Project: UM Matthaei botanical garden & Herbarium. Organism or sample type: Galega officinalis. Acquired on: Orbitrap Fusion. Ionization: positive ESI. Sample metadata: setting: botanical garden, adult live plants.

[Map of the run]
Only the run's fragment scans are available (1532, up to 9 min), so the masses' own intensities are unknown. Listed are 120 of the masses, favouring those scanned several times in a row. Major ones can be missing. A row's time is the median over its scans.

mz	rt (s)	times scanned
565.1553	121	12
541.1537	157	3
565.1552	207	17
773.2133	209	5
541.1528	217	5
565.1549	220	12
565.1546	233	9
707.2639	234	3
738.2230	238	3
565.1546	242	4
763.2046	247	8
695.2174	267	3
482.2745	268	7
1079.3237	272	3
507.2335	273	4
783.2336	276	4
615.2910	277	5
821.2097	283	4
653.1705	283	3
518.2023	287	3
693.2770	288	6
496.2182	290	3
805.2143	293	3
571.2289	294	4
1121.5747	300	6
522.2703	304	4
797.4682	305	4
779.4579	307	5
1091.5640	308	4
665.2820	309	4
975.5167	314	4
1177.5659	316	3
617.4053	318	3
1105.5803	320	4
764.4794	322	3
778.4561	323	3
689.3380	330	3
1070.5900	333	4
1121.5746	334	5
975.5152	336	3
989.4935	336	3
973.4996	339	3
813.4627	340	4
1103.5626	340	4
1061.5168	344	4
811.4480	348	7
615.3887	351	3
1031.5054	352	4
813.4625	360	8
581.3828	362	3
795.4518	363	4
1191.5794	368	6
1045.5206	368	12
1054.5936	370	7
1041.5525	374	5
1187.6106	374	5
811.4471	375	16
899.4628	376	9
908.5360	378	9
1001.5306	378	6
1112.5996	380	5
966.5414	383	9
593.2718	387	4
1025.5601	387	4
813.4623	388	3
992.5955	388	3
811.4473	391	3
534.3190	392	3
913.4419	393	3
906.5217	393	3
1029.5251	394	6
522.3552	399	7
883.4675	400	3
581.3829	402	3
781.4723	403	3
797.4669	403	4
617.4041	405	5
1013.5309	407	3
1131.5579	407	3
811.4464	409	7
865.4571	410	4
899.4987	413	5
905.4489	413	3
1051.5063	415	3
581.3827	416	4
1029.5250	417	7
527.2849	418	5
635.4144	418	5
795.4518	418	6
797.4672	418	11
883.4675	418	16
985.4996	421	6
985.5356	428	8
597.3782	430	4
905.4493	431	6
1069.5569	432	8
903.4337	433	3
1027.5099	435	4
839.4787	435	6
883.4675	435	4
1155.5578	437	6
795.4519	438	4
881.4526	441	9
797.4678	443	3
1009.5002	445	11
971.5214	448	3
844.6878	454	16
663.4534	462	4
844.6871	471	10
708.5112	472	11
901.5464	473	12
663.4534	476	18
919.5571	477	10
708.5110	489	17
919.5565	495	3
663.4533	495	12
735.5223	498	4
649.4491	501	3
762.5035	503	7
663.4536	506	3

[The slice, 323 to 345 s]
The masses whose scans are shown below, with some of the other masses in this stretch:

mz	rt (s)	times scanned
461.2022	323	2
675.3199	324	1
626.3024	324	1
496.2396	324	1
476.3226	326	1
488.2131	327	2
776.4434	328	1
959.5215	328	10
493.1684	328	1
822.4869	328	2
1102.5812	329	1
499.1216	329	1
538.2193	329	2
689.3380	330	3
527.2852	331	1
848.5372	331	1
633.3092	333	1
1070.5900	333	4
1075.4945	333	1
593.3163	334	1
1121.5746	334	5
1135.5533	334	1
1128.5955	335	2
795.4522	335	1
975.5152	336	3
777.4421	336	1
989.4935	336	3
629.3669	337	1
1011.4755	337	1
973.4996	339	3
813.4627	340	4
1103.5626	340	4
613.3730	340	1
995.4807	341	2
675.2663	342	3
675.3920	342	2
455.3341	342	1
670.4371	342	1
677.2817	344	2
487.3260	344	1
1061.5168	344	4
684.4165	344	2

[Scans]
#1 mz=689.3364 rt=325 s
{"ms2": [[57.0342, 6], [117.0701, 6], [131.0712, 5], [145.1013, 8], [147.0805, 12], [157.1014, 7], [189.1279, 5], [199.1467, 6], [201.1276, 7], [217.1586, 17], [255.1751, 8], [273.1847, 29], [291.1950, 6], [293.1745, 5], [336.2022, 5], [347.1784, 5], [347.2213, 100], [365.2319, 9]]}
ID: The ion is C33H53O15+. Estimated probability 0.93.

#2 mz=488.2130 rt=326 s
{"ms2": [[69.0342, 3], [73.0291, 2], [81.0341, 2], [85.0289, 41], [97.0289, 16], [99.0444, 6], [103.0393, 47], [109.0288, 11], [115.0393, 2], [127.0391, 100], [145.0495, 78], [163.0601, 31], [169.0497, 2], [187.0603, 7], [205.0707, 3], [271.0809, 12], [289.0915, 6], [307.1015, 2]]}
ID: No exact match. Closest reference: 2-(hydroxymethyl)-6-[[3,4,5-trihydroxy-6-(4-prop-2-enylphenoxy)oxan-2-yl]methoxy]oxane-3,4,5-triol, C=CCc1ccc(OC2OC(COC3OC(CO)C(O)C(O)C3O)C(O)C(O)C2O)cc1 ([M+NH4]+ 476.2126), shifted by +12.0000 (+C). 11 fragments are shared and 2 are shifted. Ion C22H34NO11+, neutral C22H30O11. Treat the relationship as a lead only.

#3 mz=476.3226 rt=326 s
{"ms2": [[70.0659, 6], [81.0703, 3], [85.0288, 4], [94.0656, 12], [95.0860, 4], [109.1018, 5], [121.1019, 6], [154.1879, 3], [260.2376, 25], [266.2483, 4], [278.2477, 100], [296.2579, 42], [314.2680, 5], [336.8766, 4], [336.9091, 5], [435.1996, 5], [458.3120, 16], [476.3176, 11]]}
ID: Ion C24H46NO8+, likely [M+H]+ of C24H45NO8; structure open. Estimated probability 0.97.

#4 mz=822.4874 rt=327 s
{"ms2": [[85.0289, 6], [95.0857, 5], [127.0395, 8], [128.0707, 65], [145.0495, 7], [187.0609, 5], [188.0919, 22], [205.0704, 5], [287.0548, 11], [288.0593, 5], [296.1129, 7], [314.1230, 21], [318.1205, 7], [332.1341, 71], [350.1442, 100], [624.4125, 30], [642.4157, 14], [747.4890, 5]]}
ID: Low-mass fragments fit 128.0707 C6H10NO2+, 127.0395 C6H7O3+, 85.0289 C4H5O2+. Formula: undetermined. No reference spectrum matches.

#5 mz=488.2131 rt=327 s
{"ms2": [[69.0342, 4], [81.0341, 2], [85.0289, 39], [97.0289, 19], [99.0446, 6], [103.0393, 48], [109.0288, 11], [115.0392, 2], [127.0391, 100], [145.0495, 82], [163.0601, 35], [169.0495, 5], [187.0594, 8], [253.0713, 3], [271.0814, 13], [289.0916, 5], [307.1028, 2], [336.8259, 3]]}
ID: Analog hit: 2-(hydroxymethyl)-6-[[3,4,5-trihydroxy-6-(4-prop-2-enylphenoxy)oxan-2-yl]methoxy]oxane-3,4,5-triol | C=CCc1ccc(OC2OC(COC3OC(CO)C(O)C(O)C3O)C(O)C(O)C2O)cc1 | [M+NH4]+ | delta +12.0000 | +C. (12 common, 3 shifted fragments) That gives C22H30O11 ([M+NH4]+). The scaffold is a hypothesis.

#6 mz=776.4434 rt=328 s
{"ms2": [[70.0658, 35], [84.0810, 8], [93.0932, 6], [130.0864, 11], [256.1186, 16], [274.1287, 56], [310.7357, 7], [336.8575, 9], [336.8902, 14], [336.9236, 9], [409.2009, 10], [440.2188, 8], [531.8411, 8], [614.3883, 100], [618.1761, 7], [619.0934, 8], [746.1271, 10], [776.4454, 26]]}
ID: Low-mass fragments fit 130.0864 C6H12NO2+, 84.0810 C5H10N+, 70.0658 C4H8N+. Commonly read as 70.0658 (proline immonium), though other structures fit. Formula: undetermined. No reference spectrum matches.

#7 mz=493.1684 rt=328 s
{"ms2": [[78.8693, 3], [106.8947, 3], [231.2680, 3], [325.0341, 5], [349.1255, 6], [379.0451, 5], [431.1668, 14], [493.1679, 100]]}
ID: Comes out with scan 2, and the two masses fit one molecule, C22H30O11, as [M+NH4]+ there and [M+Na]+ here. So this ion is probably C22H30NaO11+.

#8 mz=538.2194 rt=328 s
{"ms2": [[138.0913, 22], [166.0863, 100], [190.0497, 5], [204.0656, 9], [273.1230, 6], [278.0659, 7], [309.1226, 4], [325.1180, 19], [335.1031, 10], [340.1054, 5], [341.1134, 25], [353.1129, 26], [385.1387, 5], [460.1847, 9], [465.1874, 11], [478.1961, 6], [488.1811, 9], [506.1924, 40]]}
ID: Ion C28H32N3O8+, likely [M+H]+ of C28H31N3O8; structure open. Estimated probability 0.82.

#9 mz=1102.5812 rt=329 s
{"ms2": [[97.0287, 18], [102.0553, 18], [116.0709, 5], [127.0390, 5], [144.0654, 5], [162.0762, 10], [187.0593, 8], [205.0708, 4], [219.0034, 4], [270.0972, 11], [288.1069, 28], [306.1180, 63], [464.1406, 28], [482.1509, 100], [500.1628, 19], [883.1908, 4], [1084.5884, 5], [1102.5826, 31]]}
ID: Best ion formula, uncertain: C54H88NO22+. This ion alone may not settle the call. Estimated probability 0.89.

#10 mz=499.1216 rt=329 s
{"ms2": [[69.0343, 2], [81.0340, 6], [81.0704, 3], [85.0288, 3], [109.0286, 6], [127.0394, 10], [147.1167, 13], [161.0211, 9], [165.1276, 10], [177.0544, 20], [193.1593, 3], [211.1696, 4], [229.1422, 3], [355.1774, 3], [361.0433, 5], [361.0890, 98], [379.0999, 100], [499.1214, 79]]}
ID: Ion C23H24NaO11+, likely [M+Na]+ of C23H24O11; structure open. Estimated probability 0.97.
Candidates for C23H24O11 [M+Na]+, with the chance of each:
  0.49 COc1cc(C=CC(=O)OCC2OC(Oc3ccccc3C(=O)O)C(O)C(O)C2O)ccc1O
  0.51 none of these

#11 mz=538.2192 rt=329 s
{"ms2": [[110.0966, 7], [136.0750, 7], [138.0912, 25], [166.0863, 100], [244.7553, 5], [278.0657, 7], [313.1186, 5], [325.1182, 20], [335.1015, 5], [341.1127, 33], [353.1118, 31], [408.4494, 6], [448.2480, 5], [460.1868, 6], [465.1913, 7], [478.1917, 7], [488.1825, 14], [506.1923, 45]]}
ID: Ion C28H32N3O8+, likely [M+H]+ of C28H31N3O8; structure open. Estimated probability 0.80.

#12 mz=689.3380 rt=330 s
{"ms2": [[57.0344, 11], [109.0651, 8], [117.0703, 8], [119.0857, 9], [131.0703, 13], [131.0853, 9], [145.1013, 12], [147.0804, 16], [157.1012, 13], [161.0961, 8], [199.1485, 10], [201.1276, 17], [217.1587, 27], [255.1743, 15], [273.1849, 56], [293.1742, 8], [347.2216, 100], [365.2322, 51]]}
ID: The ion is C33H53O15+. Estimated probability 0.93.

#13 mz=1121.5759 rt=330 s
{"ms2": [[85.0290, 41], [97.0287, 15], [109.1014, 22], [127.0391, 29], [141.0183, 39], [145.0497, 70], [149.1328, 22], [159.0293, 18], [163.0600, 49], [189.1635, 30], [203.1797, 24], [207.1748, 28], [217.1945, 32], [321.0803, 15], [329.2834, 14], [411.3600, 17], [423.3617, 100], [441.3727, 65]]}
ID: Ion C54H89O24+, likely [M+H]+ of C54H88O24; structure open. Estimated probability 0.84.

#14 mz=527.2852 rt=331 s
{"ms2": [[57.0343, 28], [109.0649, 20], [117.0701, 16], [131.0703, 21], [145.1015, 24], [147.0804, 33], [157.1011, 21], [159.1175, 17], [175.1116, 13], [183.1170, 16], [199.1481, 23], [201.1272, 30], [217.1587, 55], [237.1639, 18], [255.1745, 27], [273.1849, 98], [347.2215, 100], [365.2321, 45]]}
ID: The ion is C27H43O10+. Estimated probability 0.93.

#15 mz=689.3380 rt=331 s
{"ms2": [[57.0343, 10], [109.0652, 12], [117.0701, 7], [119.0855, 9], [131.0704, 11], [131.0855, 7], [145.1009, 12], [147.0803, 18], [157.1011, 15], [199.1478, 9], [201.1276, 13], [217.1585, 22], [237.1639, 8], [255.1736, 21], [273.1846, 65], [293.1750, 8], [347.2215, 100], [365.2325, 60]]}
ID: The ion is C33H53O15+. Estimated probability 0.93.

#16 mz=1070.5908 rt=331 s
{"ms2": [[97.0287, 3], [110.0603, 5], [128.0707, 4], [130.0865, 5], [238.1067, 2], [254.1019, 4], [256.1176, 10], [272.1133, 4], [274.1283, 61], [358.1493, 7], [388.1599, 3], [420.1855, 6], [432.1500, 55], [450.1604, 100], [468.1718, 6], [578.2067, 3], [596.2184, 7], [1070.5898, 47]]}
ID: Low-mass fragments fit 130.0865 C6H12NO2+, 110.0603 C6H8NO+. Formula: undetermined. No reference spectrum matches.

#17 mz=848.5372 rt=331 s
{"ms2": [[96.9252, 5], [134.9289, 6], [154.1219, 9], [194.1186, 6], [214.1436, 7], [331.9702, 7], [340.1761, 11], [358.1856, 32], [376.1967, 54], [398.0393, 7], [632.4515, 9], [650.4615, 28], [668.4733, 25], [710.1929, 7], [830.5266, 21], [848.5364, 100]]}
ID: Mass differences fit H2O to 830.5266, C6H12O6 to 668.4733. Formula: undetermined. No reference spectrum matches.

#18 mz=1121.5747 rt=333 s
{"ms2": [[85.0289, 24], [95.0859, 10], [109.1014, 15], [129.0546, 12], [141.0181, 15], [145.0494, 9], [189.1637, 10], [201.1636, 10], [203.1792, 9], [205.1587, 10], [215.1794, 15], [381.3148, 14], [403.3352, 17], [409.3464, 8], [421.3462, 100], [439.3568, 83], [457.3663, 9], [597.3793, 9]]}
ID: Tentatively CC1OC(OC2C(OC3C(OC4CCC5(C)C(CCC6(C)C5CC=C5C7CC(C)(C)C(O)C(OC8OC(CO)C(O)C(O)C8O)C7(C)CCC56C)C4(C)CO)OC(C(=O)O)C(O)C3O)OC(CO)C(O)C2O)C(O)C(O)C1O or a related isomer (C54H88O24, [M+H]+). Estimated probability 0.52.

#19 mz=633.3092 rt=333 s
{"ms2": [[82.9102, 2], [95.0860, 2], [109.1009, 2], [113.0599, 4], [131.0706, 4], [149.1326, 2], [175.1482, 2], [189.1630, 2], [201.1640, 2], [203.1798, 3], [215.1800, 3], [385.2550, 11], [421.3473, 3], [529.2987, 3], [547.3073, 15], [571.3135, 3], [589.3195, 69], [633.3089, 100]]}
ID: Mass differences fit CO2 to 589.3195. Low-mass fragments fit 131.0706 C6H11O3+, 113.0599 C6H9O2+. Formula candidates: C34H49O9S+ 0.12. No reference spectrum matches.

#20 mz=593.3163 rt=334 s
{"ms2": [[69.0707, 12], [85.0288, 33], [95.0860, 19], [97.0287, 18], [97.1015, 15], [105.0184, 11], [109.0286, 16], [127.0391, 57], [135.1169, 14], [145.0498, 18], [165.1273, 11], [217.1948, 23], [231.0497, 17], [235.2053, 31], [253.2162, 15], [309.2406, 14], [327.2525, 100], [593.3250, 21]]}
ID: The ion is C28H49O13+. Estimated probability 0.99.

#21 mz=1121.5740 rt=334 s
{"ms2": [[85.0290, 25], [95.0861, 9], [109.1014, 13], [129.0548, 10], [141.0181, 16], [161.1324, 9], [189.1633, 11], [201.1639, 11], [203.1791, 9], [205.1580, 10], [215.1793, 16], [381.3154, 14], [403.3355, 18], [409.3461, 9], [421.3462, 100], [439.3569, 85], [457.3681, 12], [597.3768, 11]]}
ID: Tentatively CC1OC(OC2C(OC3C(OC4CCC5(C)C(CCC6(C)C5CC=C5C7CC(C)(C)C(O)C(OC8OC(CO)C(O)C(O)C8O)C7(C)CCC56C)C4(C)CO)OC(C(=O)O)C(O)C3O)OC(CO)C(O)C2O)C(O)C(O)C1O or a related isomer (C54H88O24, [M+H]+). Estimated probability 0.52.

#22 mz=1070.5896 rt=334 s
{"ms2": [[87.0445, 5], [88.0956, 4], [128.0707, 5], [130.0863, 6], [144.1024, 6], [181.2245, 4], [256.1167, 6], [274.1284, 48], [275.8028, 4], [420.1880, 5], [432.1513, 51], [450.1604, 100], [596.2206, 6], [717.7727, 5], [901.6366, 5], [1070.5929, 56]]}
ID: Low-mass fragments fit 144.1024 C7H14NO2+, 130.0863 C6H12NO2+. Formula: undetermined. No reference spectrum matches.

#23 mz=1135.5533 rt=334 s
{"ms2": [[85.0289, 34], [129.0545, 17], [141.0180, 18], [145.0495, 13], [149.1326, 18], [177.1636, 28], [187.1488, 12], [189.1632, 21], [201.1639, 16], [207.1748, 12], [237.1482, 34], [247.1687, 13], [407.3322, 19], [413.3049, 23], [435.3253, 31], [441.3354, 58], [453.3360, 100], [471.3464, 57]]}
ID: Tentatively CC1OC(OC2C(O)C(CO)OC(OC3C(O)C(OC4C(O)CC5(C)C(CCC6(C)C5CC=C5C7CC(C)(C)CCC7(C(=O)OC7OC(CO)C(O)C(O)C7O)CCC56C)C4(C)CO)OC(C(=O)O)C3O)C2O)C(O)C(O)C1O or a related isomer (C54H86O25, [M+H]+). Estimated probability 0.52.

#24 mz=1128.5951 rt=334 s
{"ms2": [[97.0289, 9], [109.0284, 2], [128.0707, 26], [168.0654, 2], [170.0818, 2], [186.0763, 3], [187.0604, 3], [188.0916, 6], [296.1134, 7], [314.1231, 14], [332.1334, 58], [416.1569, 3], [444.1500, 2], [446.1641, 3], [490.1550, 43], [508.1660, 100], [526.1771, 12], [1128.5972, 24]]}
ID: Low-mass fragments fit 128.0707 C6H10NO2+, 97.0289 C5H5O2+. Formula: undetermined. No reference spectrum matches.

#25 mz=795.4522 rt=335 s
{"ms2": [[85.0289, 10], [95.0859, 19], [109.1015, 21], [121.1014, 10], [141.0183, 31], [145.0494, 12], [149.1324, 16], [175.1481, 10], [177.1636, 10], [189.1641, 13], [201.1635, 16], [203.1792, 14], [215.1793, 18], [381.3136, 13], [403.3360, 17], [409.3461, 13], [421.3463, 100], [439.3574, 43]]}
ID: Ion C42H67O14+, likely [M+H]+ of C42H66O14; structure open. Estimated probability 0.82.
Candidates for C42H66O14 [M+H]+, with the chance of each:
  0.11 CC1(C)CC(=O)C2(C)CCC3(C)C(=CCC4C5(C)CCC(OC6OC(C(=O)O)C(O)C(O)C6OC6OC(CO)C(O)C(O)C6O)C(C)(CO)C5CCC43C)C2C1
  0.89 none of these

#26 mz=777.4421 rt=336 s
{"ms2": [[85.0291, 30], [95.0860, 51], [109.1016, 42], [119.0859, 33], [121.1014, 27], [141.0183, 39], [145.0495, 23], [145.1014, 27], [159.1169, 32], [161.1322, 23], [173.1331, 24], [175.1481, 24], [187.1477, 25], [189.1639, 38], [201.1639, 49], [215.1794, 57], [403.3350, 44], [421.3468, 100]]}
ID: Elutes with scan 25, and the two masses fit one molecule, C42H66O14, as [M+H]+ there and [M+H-H2O]+ here. The ion is then C42H65O13+.

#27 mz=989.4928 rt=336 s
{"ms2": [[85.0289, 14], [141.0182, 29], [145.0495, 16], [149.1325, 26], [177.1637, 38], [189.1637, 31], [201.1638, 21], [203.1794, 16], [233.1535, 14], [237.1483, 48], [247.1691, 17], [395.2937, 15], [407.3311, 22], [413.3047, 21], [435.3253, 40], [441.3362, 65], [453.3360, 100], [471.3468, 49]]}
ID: Tentatively CC1(C)CCC2(C(=O)OC3OC(CO)C(O)C(O)C3O)CCC3(C)C(=CCC4C5(C)CC(O)C(OC6OC(C(=O)O)C(O)C(O)C6OC6OC(CO)C(O)C(O)C6O)C(C)(CO)C5CCC43C)C2C1 or a related isomer (C48H76O21, [M+H]+). Estimated probability 0.52.

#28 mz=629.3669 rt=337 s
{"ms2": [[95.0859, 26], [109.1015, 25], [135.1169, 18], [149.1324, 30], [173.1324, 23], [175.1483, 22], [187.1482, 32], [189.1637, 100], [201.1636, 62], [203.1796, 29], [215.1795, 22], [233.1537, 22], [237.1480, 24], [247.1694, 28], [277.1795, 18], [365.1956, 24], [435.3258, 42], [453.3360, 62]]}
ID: The ion is C36H53O9+. Estimated probability 0.97.

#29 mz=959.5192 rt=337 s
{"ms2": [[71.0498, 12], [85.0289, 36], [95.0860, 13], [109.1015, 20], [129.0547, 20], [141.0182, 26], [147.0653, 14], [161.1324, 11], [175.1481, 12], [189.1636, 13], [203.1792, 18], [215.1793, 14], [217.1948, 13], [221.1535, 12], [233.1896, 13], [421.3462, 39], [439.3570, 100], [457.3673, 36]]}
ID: Ion C48H79O19+, likely [M+H]+ of C48H78O19; structure open. Estimated probability 0.99.
Candidates for C48H78O19 [M+H]+, with the chance of each:
  0.20 CC1OC(OC2C(OC3C(OC4CCC5(C)C(CCC6(C)C5CC=C5C7CC(C)(CO)CC(O)C7(C)CCC56C)C4(C)CO)OC(C(=O)O)C(O)C3O)OC(CO)C(O)C2O)C(O)C(O)C1O
  0.10 soyasaponin A3, CC1OC(OC2C(OC3C(OC4CCC5(C)C(CCC6(C)C5CC=C5C7CC(C)(C)C(O)C(O)C7(C)CCC56C)C4(C)CO)OC(C(=O)O)C(O)C3O)OC(CO)C(O)C2O)C(O)C(O)C1O
  0.70 none of these

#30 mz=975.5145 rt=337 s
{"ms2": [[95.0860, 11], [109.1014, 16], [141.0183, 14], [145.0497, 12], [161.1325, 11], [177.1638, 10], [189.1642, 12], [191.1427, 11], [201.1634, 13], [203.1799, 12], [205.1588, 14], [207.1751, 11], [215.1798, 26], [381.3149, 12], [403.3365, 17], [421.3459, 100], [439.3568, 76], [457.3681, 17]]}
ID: Ion C48H79O20+, likely [M+H]+ of C48H78O20; structure open. Estimated probability 0.97.

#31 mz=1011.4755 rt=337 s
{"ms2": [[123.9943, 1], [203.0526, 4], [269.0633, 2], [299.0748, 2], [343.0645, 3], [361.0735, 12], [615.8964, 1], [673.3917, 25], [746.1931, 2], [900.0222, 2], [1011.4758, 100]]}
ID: Comes out with scan 27, and the two masses fit one molecule, C48H76O21, as [M+H]+ there and [M+Na]+ here. So this ion is probably C48H76NaO21+.
Candidates for C48H76O21 [M+Na]+, with the chance of each:
  0.08 CC1(COC2OC(CO)C(O)C(O)C2O)CC(=O)C2(C)CCC3(C)C(=CC(O)C4C5(C)CCC(OC6OC(C(=O)O)C(O)C(O)C6OC6OC(CO)C(O)C(O)C6O)C(C)(CO)C5CCC43C)C2C1 (in silico)
  0.07 CC1(C(=O)OC2OC(CO)C(O)C(O)C2O)CC(O)C2(C)CCC3(C)C(=CCC4C5(C)CCC(OC6OC(C(=O)O)C(O)C(O)C6OC6OC(CO)C(O)C(O)C6O)C(C)(CO)C5CCC43C)C2C1
  0.07 CC1(C)CCC2(C=O)C(O)CC3(C)C(=CCC4C5(C)CC(O)C(C6OC(CO)C(O)C(O)C6OOC6OC(C(=O)O)C(O)C(O)C6OC6OC(CO)C(O)C(O)C6O)C(C)(CO)C5CCC43C)C2C1
  0.07 CC1(C)CC2C3=CCC4C5(C)CCC(OC6OC(C(=O)O)C(O)C(O)C6OC6OC(CO)C(O)C(O)C6O)C(C)(C)C5CCC4(C)C3(C)CC(O)C2(C(=O)O)CC1OC1OC(CO)C(O)C(O)C1O
  0.05 CC1(C)CCC2(C(=O)OC3OC(CO)C(O)C(O)C3O)CCC3(C)C(=CCC4C5(C)CC(O)C(OC6OC(C(=O)O)C(O)C(O)C6OC6OC(CO)C(O)C(O)C6O)C(C)(CO)C5CCC43C)C2C1
  0.66 none of these

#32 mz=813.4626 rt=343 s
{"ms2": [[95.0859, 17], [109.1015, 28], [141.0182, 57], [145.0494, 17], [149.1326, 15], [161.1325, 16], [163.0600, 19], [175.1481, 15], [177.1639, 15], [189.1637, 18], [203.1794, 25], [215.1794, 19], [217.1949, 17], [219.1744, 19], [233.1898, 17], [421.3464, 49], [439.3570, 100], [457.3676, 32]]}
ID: Tentatively Kudzusaponin SA1, CC1(C)CC2C3=CCC4C5(C)CCC(OC6OC(C(=O)O)C(O)C(O)C6OC6OC(CO)C(O)C(O)C6O)C(C)(CO)C5CCC4(C)C3(C)CCC2(C)C(O)C1O or a related isomer (C42H68O15, [M+H]+). Estimated probability 0.52.
Candidates for C42H68O15 [M+H]+, with the chance of each:
  0.16 Kudzusaponin SA1, CC1(C)CC2C3=CCC4C5(C)CCC(OC6OC(C(=O)O)C(O)C(O)C6OC6OC(CO)C(O)C(O)C6O)C(C)(CO)C5CCC4(C)C3(C)CCC2(C)C(O)C1O
  0.84 none of these

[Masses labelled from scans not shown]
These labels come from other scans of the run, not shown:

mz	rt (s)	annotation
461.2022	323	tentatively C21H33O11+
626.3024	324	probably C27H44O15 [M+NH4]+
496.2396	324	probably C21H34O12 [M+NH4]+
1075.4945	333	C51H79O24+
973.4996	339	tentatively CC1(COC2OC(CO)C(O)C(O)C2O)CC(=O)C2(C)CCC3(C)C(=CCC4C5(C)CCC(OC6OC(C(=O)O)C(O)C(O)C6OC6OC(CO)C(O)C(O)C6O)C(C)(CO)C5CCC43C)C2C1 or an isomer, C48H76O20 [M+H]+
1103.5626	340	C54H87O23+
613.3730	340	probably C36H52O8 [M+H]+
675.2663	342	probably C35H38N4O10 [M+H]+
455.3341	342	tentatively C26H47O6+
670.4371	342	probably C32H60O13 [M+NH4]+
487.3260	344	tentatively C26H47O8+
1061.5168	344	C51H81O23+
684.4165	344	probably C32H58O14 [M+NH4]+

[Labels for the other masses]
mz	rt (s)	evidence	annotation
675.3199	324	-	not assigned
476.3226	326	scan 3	probably C24H45NO8 [M+H]+
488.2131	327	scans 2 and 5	probably C22H30O11 [M+NH4]+
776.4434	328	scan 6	not assigned
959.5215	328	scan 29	probably C48H78O19 [M+H]+
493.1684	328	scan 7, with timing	probably [M+Na]+ of the molecule that gives 488.2131 (C22H30O11)
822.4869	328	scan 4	not assigned
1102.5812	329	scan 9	tentatively C54H88NO22+
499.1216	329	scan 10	probably C23H24O11 [M+Na]+
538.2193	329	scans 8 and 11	probably C28H31N3O8 [M+H]+
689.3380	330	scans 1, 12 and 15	C33H53O15+
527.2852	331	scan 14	C27H43O10+
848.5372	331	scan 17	not assigned
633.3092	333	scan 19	not assigned
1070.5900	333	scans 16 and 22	not assigned
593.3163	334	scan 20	C28H49O13+
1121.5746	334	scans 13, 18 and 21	tentatively CC1OC(OC2C(OC3C(OC4CCC5(C)C(CCC6(C)C5CC=C5C7CC(C)(C)C(O)C(OC8OC(CO)C(O)C(O)C8O)C7(C)CCC56C)C4(C)CO)OC(C(=O)O)C(O)C3O)OC(CO)C(O)C2O)C(O)C(O)C1O or an isomer, C54H88O24 [M+H]+
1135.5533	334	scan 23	tentatively CC1OC(OC2C(O)C(CO)OC(OC3C(O)C(OC4C(O)CC5(C)C(CCC6(C)C5CC=C5C7CC(C)(C)CCC7(C(=O)OC7OC(CO)C(O)C(O)C7O)CCC56C)C4(C)CO)OC(C(=O)O)C3O)C2O)C(O)C(O)C1O or an isomer, C54H86O25 [M+H]+
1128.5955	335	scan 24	not assigned
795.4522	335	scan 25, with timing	probably [M+H-H2O]+ of the molecule that gives 813.4627 (tentatively Kudzusaponin SA1 or an isomer)
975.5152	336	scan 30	probably C48H78O20 [M+H]+
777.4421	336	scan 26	C42H65O13+
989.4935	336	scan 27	tentatively CC1(C)CCC2(C(=O)OC3OC(CO)C(O)C(O)C3O)CCC3(C)C(=CCC4C5(C)CC(O)C(OC6OC(C(=O)O)C(O)C(O)C6OC6OC(CO)C(O)C(O)C6O)C(C)(CO)C5CCC43C)C2C1 or an isomer, C48H76O21 [M+H]+
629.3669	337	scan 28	C36H53O9+
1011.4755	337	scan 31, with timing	probably [M+Na]+ of the molecule that gives 989.4935 (C48H76O21)
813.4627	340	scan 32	tentatively Kudzusaponin SA1 or an isomer, C42H68O15 [M+H]+
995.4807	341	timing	probably [M+Na]+ of the molecule that gives 973.4996 (C48H76O20)
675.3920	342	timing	probably [M+Na]+ of the molecule that gives 670.4371 (C32H60O13)
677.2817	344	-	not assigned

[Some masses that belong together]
- At 327 s, 2 masses probably come from one molecule, C22H30O11: 488.2131 [M+NH4]+ and 493.1684 [M+Na]+.
- At 336 s, 2 masses probably come from one molecule, tentatively CC1(C)CCC2(C(=O)OC3OC(CO)C(O)C(O)C3O)CCC3(C)C(=CCC4C5(C)CC(O)C(OC6OC(C(=O)O)C(O)C(O)C6OC6OC(CO)C(O)C(O)C6O)C(C)(CO)C5CCC43C)C2C1 or an isomer (C48H76O21): 989.4935 [M+H]+ and 1011.4755 [M+Na]+.
- At 339 s, 2 masses probably come from one molecule, tentatively CC1(COC2OC(CO)C(O)C(O)C2O)CC(=O)C2(C)CCC3(C)C(=CCC4C5(C)CCC(OC6OC(C(=O)O)C(O)C(O)C6OC6OC(CO)C(O)C(O)C6O)C(C)(CO)C5CCC43C)C2C1 or an isomer (C48H76O20): 973.4996 [M+H]+ and 995.4807 [M+Na]+.
- At 340 s, 2 masses probably come from one molecule, tentatively Kudzusaponin SA1 or an isomer (C42H68O15): 813.4627 [M+H]+ and 795.4522 [M+H-H2O]+.
- At 342 s, 2 masses probably come from one molecule, C32H60O13: 670.4371 [M+NH4]+ and 675.3920 [M+Na]+.